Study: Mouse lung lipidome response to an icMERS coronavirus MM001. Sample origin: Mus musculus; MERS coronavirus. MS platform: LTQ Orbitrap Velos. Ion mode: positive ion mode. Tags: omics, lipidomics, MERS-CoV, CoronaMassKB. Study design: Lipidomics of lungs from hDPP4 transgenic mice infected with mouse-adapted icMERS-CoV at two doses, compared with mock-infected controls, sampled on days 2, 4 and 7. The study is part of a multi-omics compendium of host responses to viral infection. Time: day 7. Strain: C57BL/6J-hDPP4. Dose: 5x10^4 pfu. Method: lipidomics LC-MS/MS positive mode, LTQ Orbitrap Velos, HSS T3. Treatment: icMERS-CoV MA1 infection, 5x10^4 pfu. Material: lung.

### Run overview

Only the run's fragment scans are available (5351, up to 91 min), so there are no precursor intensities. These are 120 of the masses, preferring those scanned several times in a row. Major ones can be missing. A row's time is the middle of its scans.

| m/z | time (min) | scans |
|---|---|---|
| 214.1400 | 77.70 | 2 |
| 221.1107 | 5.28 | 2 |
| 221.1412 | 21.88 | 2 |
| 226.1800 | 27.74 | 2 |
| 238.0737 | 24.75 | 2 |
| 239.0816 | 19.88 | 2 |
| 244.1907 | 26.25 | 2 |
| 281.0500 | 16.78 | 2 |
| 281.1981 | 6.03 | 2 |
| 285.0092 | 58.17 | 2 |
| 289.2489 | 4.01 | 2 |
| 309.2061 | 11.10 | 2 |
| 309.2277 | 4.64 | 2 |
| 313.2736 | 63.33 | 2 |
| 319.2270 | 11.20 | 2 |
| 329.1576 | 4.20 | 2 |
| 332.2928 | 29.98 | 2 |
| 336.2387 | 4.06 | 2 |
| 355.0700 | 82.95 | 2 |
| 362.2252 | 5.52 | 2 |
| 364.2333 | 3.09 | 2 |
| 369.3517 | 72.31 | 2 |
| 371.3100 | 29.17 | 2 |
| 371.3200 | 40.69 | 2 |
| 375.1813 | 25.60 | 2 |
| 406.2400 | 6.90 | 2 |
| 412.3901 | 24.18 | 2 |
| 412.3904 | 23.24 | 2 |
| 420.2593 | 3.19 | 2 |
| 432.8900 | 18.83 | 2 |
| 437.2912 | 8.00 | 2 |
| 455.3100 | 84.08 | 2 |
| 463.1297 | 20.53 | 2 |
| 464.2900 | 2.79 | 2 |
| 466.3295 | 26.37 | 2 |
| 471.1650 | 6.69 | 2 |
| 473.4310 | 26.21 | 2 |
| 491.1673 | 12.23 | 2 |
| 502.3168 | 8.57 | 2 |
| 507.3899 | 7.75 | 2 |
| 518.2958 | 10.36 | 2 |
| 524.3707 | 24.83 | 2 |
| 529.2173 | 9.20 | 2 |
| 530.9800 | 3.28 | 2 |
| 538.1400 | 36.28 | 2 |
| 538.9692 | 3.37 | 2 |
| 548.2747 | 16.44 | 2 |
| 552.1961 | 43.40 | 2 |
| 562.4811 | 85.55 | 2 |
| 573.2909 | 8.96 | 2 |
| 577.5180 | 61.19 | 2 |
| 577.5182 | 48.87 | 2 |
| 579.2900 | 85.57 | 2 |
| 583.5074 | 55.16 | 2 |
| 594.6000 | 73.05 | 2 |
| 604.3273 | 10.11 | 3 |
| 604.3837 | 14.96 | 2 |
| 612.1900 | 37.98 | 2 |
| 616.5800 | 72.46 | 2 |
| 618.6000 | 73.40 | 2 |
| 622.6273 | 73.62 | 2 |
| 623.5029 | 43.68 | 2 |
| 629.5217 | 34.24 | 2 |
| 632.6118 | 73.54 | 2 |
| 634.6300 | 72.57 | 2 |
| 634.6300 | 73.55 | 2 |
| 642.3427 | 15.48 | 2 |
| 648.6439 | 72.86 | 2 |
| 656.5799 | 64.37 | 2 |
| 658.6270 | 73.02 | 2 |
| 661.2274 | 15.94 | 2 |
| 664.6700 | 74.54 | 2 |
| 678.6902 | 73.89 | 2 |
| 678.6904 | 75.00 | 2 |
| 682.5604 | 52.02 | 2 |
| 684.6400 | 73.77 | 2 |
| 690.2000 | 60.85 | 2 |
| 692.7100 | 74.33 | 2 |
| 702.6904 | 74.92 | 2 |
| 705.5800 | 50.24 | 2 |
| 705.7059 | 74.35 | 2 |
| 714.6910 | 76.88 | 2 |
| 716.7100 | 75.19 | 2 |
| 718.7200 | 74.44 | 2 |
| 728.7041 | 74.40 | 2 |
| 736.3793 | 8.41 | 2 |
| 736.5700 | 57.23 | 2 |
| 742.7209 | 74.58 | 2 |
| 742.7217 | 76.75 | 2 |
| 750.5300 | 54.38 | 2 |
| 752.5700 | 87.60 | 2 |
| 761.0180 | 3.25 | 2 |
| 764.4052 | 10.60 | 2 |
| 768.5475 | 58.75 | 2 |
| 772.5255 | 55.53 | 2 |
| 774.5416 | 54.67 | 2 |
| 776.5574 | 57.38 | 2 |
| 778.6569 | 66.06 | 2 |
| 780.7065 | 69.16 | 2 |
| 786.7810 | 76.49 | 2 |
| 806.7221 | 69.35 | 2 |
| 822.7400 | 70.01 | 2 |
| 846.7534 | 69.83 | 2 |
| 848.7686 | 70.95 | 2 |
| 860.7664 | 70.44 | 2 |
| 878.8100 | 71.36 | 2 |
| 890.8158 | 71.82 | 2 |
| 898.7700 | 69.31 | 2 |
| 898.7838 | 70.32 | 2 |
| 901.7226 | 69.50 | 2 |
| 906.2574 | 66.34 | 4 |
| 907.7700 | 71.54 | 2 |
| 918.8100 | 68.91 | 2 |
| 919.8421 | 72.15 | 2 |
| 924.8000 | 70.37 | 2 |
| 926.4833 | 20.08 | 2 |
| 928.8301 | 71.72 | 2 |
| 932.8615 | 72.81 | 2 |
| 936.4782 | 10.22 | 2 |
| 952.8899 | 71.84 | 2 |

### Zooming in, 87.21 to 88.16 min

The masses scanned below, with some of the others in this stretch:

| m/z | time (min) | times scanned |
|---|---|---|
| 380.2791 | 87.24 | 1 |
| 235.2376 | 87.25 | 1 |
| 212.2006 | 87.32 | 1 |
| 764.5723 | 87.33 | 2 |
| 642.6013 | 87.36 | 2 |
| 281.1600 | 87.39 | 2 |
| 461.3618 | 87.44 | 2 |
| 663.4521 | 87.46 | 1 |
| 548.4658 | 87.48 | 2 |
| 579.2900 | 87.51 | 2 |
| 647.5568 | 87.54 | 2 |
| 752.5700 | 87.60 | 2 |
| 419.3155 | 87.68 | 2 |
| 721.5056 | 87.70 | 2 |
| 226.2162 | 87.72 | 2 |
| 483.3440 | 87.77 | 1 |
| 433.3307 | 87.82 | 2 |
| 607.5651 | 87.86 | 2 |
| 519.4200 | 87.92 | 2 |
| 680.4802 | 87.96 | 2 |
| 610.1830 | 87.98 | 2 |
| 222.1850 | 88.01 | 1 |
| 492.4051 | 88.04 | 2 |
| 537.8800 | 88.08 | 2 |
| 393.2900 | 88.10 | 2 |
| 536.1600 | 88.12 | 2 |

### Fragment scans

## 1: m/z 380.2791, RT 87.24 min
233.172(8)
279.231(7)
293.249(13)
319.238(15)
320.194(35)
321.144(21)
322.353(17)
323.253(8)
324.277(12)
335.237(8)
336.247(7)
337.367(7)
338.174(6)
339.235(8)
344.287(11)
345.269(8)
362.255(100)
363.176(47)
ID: Ion formula probably C22H38NO4+. Some main peaks are unassigned, so the spectrum may be mixed.

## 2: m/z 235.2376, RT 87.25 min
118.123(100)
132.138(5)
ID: Ion formula C12H31N2O2+; adduct and structure open. (p = 0.97).
Peak formulas, by exact mass: 118.123: C6H16NO+ | 132.138: C7H18NO+

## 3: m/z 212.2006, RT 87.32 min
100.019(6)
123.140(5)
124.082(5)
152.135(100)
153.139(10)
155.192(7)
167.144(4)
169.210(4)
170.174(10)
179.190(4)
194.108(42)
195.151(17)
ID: Ion formula probably C13H26NO+. Some main peaks are unassigned, so the spectrum may be mixed.

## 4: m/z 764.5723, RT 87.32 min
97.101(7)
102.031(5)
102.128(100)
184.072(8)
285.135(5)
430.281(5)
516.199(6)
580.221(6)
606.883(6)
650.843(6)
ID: Fragments with one fitting formula: 102.128 C6H16N+, 97.101 C7H13+. No formula scored well. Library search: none.

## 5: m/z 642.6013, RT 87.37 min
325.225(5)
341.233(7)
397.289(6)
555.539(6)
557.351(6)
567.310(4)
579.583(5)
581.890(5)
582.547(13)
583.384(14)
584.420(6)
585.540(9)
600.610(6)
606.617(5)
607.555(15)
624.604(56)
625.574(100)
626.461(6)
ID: Ion formula probably C39H80NO5+. (p = 0.88).
Peak formulas, by exact mass: 582.547: C36H72NO4+ (loss of C3H8O) | 625.574: C39H77O5+ (loss of NH3)

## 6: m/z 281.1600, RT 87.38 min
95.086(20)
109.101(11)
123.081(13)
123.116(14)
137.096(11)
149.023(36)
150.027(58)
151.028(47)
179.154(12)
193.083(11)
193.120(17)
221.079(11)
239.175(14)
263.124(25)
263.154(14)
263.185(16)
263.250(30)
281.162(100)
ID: No formula scored well. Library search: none.

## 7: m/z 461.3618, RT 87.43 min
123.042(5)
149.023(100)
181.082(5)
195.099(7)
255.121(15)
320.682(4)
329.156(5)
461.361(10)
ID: Likely formula C29H48O4 ([M+H]+, ion C29H49O4+). (p = 0.88). Class: Benzene and substituted derivatives. A better scan would help confirm this.
Peak formulas, by exact mass: 149.023: C8H5O3+ | 461.361: precursor
Possible structures for C29H48O4 [M+H]+ (probability): 1-O-decyl 2-O-undecyl benzene-1,2-dicarboxylate, CCCCCCCCCCCOC(=O)c1ccccc1C(=O)OCCCCCCCCCC: 19% | 2-henicosoxycarbonylbenzoic acid, CCCCCCCCCCCCCCCCCCCCCOC(=O)c1ccccc1C(=O)O: 9% | something else: 72%

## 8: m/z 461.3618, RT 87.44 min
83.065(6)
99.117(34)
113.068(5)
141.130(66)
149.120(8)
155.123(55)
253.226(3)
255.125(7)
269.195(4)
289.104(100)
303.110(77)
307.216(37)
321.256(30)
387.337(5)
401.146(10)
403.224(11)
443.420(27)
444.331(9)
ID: Ion formula probably C29H49O4+. A better scan would help confirm this. Some main peaks are unassigned, so the spectrum may be mixed.

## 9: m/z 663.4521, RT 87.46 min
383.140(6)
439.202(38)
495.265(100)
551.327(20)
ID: [M+H]+, C42H63O4P, CC(C)(C)c1ccc(OP(=O)(Oc2ccc(C(C)(C)C)cc2C(C)(C)C)Oc2ccc(C(C)(C)C)cc2C(C)(C)C)c(C(C)(C)C)c1, Tris(2,4-di-tert-butylphenyl)phosphate [level 2]. Belongs to Organic phosphoric acids and derivatives.
Peak formulas, by exact mass: 383.140: C22H24O4P+ | 439.202: C26H32O4P+ | 495.265: C30H40O4P+ | 551.327: C34H48O4P+

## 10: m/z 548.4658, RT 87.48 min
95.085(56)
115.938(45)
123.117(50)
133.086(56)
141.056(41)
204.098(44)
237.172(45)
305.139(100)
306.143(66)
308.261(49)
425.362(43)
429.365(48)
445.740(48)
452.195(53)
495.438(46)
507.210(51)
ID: Ion formula probably C34H62NO4+. A better scan would help confirm this.

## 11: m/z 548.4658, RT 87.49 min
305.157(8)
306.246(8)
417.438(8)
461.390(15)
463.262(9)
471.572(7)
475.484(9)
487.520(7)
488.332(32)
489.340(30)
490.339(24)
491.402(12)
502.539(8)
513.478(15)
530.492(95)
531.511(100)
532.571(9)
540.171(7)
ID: Ion formula probably C34H62NO4+. A better scan would help confirm this.

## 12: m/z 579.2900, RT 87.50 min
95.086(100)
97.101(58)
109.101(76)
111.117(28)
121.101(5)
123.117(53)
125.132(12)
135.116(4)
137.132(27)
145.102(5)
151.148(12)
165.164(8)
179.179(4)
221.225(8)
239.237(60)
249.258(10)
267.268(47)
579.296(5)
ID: Fragments with one fitting formula: 165.164 C12H21+, 151.148 C11H19+, 145.102 C11H13+, 137.132 C10H17+, 125.132 C9H17+, 123.117 C9H15+, 121.101 C9H13+, 111.117 C8H15+, 109.101 C8H13+, 97.101 C7H13+, 95.086 C7H11+. Candidate ion formulas, none certain: C29H43N2O10+ 0.10. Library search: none.

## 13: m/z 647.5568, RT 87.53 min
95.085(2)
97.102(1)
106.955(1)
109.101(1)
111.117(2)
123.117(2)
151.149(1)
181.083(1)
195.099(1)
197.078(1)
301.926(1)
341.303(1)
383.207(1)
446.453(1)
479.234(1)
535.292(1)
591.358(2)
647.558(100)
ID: Ion formula probably C39H76NaO5+. (p = 0.60).
Peak formulas, by exact mass: 95.085: C7H11+ | 97.102: C7H13+ | 109.101: C8H13+ | 111.117: C8H15+ | 123.117: C9H15+ | 151.149: C11H19+ | 181.083: C8H14NaO3+ | 195.099: C9H16NaO3+ | 197.078: C8H14NaO4+ | 341.303: C21H41O3+ | 647.558: precursor

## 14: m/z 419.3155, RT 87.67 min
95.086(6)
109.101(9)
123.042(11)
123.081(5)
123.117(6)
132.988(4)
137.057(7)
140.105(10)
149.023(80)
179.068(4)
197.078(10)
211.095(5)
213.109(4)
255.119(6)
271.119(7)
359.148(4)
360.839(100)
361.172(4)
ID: Likely formula C26H42O4 ([M+H]+, ion C26H43O4+).

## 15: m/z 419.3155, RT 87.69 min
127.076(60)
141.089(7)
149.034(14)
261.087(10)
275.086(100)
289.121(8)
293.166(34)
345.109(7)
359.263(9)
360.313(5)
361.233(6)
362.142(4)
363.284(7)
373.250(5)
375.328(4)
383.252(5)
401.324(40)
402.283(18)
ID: Ion formula probably C26H43O4+. A better scan would help confirm this. Some main peaks are unassigned, so the spectrum may be mixed.

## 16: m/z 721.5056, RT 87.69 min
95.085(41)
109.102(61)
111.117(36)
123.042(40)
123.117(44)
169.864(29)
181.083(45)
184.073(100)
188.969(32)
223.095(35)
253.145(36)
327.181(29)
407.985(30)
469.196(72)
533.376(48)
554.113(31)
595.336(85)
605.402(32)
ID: Fragments with one fitting formula: 123.117 C9H15+, 111.117 C8H15+, 109.102 C8H13+, 95.085 C7H11+. No formula scored well. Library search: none.

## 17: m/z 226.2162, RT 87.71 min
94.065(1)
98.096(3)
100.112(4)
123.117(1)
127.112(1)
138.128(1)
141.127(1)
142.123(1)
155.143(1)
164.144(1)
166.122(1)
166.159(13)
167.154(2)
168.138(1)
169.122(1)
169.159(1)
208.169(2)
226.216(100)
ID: Likely formula C14H27NO ([M+H]+, ion C14H28NO+). (p = 0.86).
Peak formulas, by exact mass: 94.065: C6H8N+ | 98.096: C6H12N+ | 100.112: C6H14N+ | 123.117: C9H15+ | 127.112: C8H15O+ (loss of C6H13N) | 138.128: C9H16N+ (loss of C5H12O) | 141.127: C9H17O+ (loss of C5H11N) | 142.123: C8H16NO+ (loss of C6H12) | 155.143: C10H19O+ (loss of C4H9N) | 164.144: C11H18N+ | 166.159: C11H20N+ (loss of C3H8O) | 168.138: C10H18NO+ (loss of C4H10) | 169.159: C11H21O+ (loss of C3H7N) | 226.216: precursor

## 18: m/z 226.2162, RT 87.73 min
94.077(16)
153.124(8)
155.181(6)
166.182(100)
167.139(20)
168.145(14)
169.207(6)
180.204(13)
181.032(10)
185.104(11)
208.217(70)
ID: Ion formula C14H28NO+; adduct and structure open. A better scan would help confirm this. Some main peaks are unassigned, so the spectrum may be mixed.

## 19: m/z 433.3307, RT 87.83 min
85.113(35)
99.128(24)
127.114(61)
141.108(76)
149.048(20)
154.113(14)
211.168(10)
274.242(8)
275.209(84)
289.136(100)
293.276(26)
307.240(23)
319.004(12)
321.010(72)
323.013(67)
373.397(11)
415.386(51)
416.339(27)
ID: Ion formula probably C27H45O4+. Some main peaks are unassigned, so the spectrum may be mixed.

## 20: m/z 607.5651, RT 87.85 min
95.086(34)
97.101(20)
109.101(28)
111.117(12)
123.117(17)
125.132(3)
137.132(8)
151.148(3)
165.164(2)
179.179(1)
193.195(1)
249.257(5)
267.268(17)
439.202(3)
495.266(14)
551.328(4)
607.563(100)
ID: Ion formula C39H75O4+; adduct and structure open. (p = 1.00). Class: Glycerolipids.
Peak formulas, by exact mass: 95.086: C7H11+ | 97.101: C7H13+ | 109.101: C8H13+ | 111.117: C8H15+ | 123.117: C9H15+ | 125.132: C9H17+ | 137.132: C10H17+ | 151.148: C11H19+ | 165.164: C12H21+ | 249.257: C18H33+ | 267.268: C18H35O+ | 607.563: precursor

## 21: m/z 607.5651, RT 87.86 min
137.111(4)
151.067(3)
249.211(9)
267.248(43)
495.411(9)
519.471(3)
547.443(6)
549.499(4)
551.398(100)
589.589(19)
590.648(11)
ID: Ion formula C39H75O4+; adduct and structure open. A better scan would help confirm this.

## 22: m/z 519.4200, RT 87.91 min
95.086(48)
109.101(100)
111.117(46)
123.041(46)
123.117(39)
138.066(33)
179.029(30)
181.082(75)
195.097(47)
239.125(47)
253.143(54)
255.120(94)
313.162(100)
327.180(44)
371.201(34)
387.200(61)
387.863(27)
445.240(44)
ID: Fragments with one fitting formula: 123.117 C9H15+, 111.117 C8H15+, 109.101 C8H13+, 95.086 C7H11+. No formula scored well. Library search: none.

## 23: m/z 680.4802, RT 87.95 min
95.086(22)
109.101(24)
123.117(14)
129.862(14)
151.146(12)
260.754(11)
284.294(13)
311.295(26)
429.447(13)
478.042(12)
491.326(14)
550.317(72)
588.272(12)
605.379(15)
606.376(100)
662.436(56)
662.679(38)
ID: Fragments with one fitting formula: 123.117 C9H15+, 109.101 C8H13+, 95.086 C7H11+. No formula scored well. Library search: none.

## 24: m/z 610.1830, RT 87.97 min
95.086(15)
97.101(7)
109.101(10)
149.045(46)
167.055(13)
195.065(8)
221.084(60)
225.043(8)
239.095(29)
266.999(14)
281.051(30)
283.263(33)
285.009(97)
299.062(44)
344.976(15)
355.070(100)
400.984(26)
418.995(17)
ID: Fragments with one fitting formula: 109.101 C8H13+, 97.101 C7H13+, 95.086 C7H11+. No formula scored well. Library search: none.

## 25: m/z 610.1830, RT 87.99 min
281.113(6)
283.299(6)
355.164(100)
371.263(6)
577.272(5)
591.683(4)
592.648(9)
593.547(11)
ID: Reads as siloxane background ion. A better scan would help confirm this. (p = 0.93)

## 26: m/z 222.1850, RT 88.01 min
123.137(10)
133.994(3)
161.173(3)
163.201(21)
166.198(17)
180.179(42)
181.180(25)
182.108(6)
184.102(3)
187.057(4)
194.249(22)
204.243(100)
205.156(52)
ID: Ion formula probably C14H24NO+. Some main peaks are unassigned, so the spectrum may be mixed.

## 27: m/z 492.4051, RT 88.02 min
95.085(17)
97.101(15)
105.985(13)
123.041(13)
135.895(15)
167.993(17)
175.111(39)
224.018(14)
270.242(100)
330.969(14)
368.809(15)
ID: Fragments with one fitting formula: 97.101 C7H13+, 95.085 C7H11+. Candidate ion formulas, none certain: C30H54NO4+ 0.49. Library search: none.

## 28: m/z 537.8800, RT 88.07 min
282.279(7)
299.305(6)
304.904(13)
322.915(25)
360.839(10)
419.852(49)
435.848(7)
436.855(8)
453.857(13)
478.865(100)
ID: Reads as inorganic or metal-containing ion. (p = 0.80)

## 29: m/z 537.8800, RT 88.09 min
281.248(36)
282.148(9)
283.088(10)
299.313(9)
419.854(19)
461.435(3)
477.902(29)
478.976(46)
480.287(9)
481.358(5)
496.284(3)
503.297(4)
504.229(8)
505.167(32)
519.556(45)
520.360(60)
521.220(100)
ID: Reads as inorganic or metal-containing ion. A better scan would help confirm this. (p = 0.78)

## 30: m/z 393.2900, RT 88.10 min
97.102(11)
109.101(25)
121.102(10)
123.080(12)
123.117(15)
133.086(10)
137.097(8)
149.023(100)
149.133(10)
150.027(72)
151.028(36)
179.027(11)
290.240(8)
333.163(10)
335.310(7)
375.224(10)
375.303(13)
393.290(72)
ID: Fragments with one fitting formula: 149.133 C11H17+, 137.097 C9H13O+, 133.086 C6H13O3+, 123.117 C9H15+, 121.102 C9H13+, 109.101 C8H13+, 97.102 C7H13+. No formula scored well. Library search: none.

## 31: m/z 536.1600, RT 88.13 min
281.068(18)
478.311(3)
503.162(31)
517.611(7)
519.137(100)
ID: Candidate ion formulas, none certain: C21H30NO15+ 0.50; C34H22N3O4+ 0.11. If right, neutral C21H26O15, [M+NH4]+. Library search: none.

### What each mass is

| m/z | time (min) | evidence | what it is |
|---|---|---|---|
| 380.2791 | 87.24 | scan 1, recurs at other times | tentatively C22H38NO4+ (the spectrum may be mixed) (perhaps background, or a peak's tail) |
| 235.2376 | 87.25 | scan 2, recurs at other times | C12H31N2O2+ (perhaps background, or a peak's tail) |
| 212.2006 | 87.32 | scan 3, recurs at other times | tentatively C13H26NO+ (the spectrum may be mixed) (perhaps background, or a peak's tail) |
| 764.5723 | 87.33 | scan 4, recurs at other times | unknown (perhaps background, or a peak's tail) |
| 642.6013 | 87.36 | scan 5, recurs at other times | tentatively C39H80NO5+ (perhaps background, or a peak's tail) |
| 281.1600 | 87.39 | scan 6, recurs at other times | unknown (perhaps background, or a peak's tail) |
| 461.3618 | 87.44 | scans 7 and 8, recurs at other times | probably C29H48O4 [M+H]+ (perhaps background, or a peak's tail) |
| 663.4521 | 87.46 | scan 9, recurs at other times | putatively Tris(2,4-di-tert-butylphenyl)phosphate, C42H63O4P [M+H]+, usually a lab contaminant (perhaps background, or a peak's tail) |
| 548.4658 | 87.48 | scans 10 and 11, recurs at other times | tentatively C34H62NO4+ (perhaps background, or a peak's tail) |
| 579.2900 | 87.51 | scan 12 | unknown |
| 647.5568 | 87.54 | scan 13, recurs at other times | tentatively C39H76NaO5+ (perhaps background, or a peak's tail) |
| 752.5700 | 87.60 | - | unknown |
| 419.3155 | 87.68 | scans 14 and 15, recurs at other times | probably C26H42O4 [M+H]+ (perhaps background, or a peak's tail) |
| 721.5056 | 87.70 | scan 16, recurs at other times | unknown (perhaps background, or a peak's tail) |
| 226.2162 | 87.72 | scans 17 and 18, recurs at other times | probably C14H27NO [M+H]+ (perhaps background, or a peak's tail) |
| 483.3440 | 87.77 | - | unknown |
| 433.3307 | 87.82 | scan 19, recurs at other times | tentatively C27H45O4+ (the spectrum may be mixed) (perhaps background, or a peak's tail) |
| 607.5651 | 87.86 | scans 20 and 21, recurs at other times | C39H75O4+ (perhaps background, or a peak's tail) |
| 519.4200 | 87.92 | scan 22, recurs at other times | unknown (perhaps background, or a peak's tail) |
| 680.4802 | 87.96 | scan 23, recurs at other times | unknown (perhaps background, or a peak's tail) |
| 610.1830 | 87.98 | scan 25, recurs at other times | probably a siloxane background ion (perhaps background, or a peak's tail) |
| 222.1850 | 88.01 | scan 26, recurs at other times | tentatively C14H24NO+ (the spectrum may be mixed) (perhaps background, or a peak's tail) |
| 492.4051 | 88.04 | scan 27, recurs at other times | unknown (perhaps background, or a peak's tail) |
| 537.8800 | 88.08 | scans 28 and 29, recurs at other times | probably an inorganic or metal-containing ion (perhaps background, or a peak's tail) |
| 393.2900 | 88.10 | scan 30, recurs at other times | unknown (perhaps background, or a peak's tail) |
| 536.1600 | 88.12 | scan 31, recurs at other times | unknown (perhaps background, or a peak's tail) |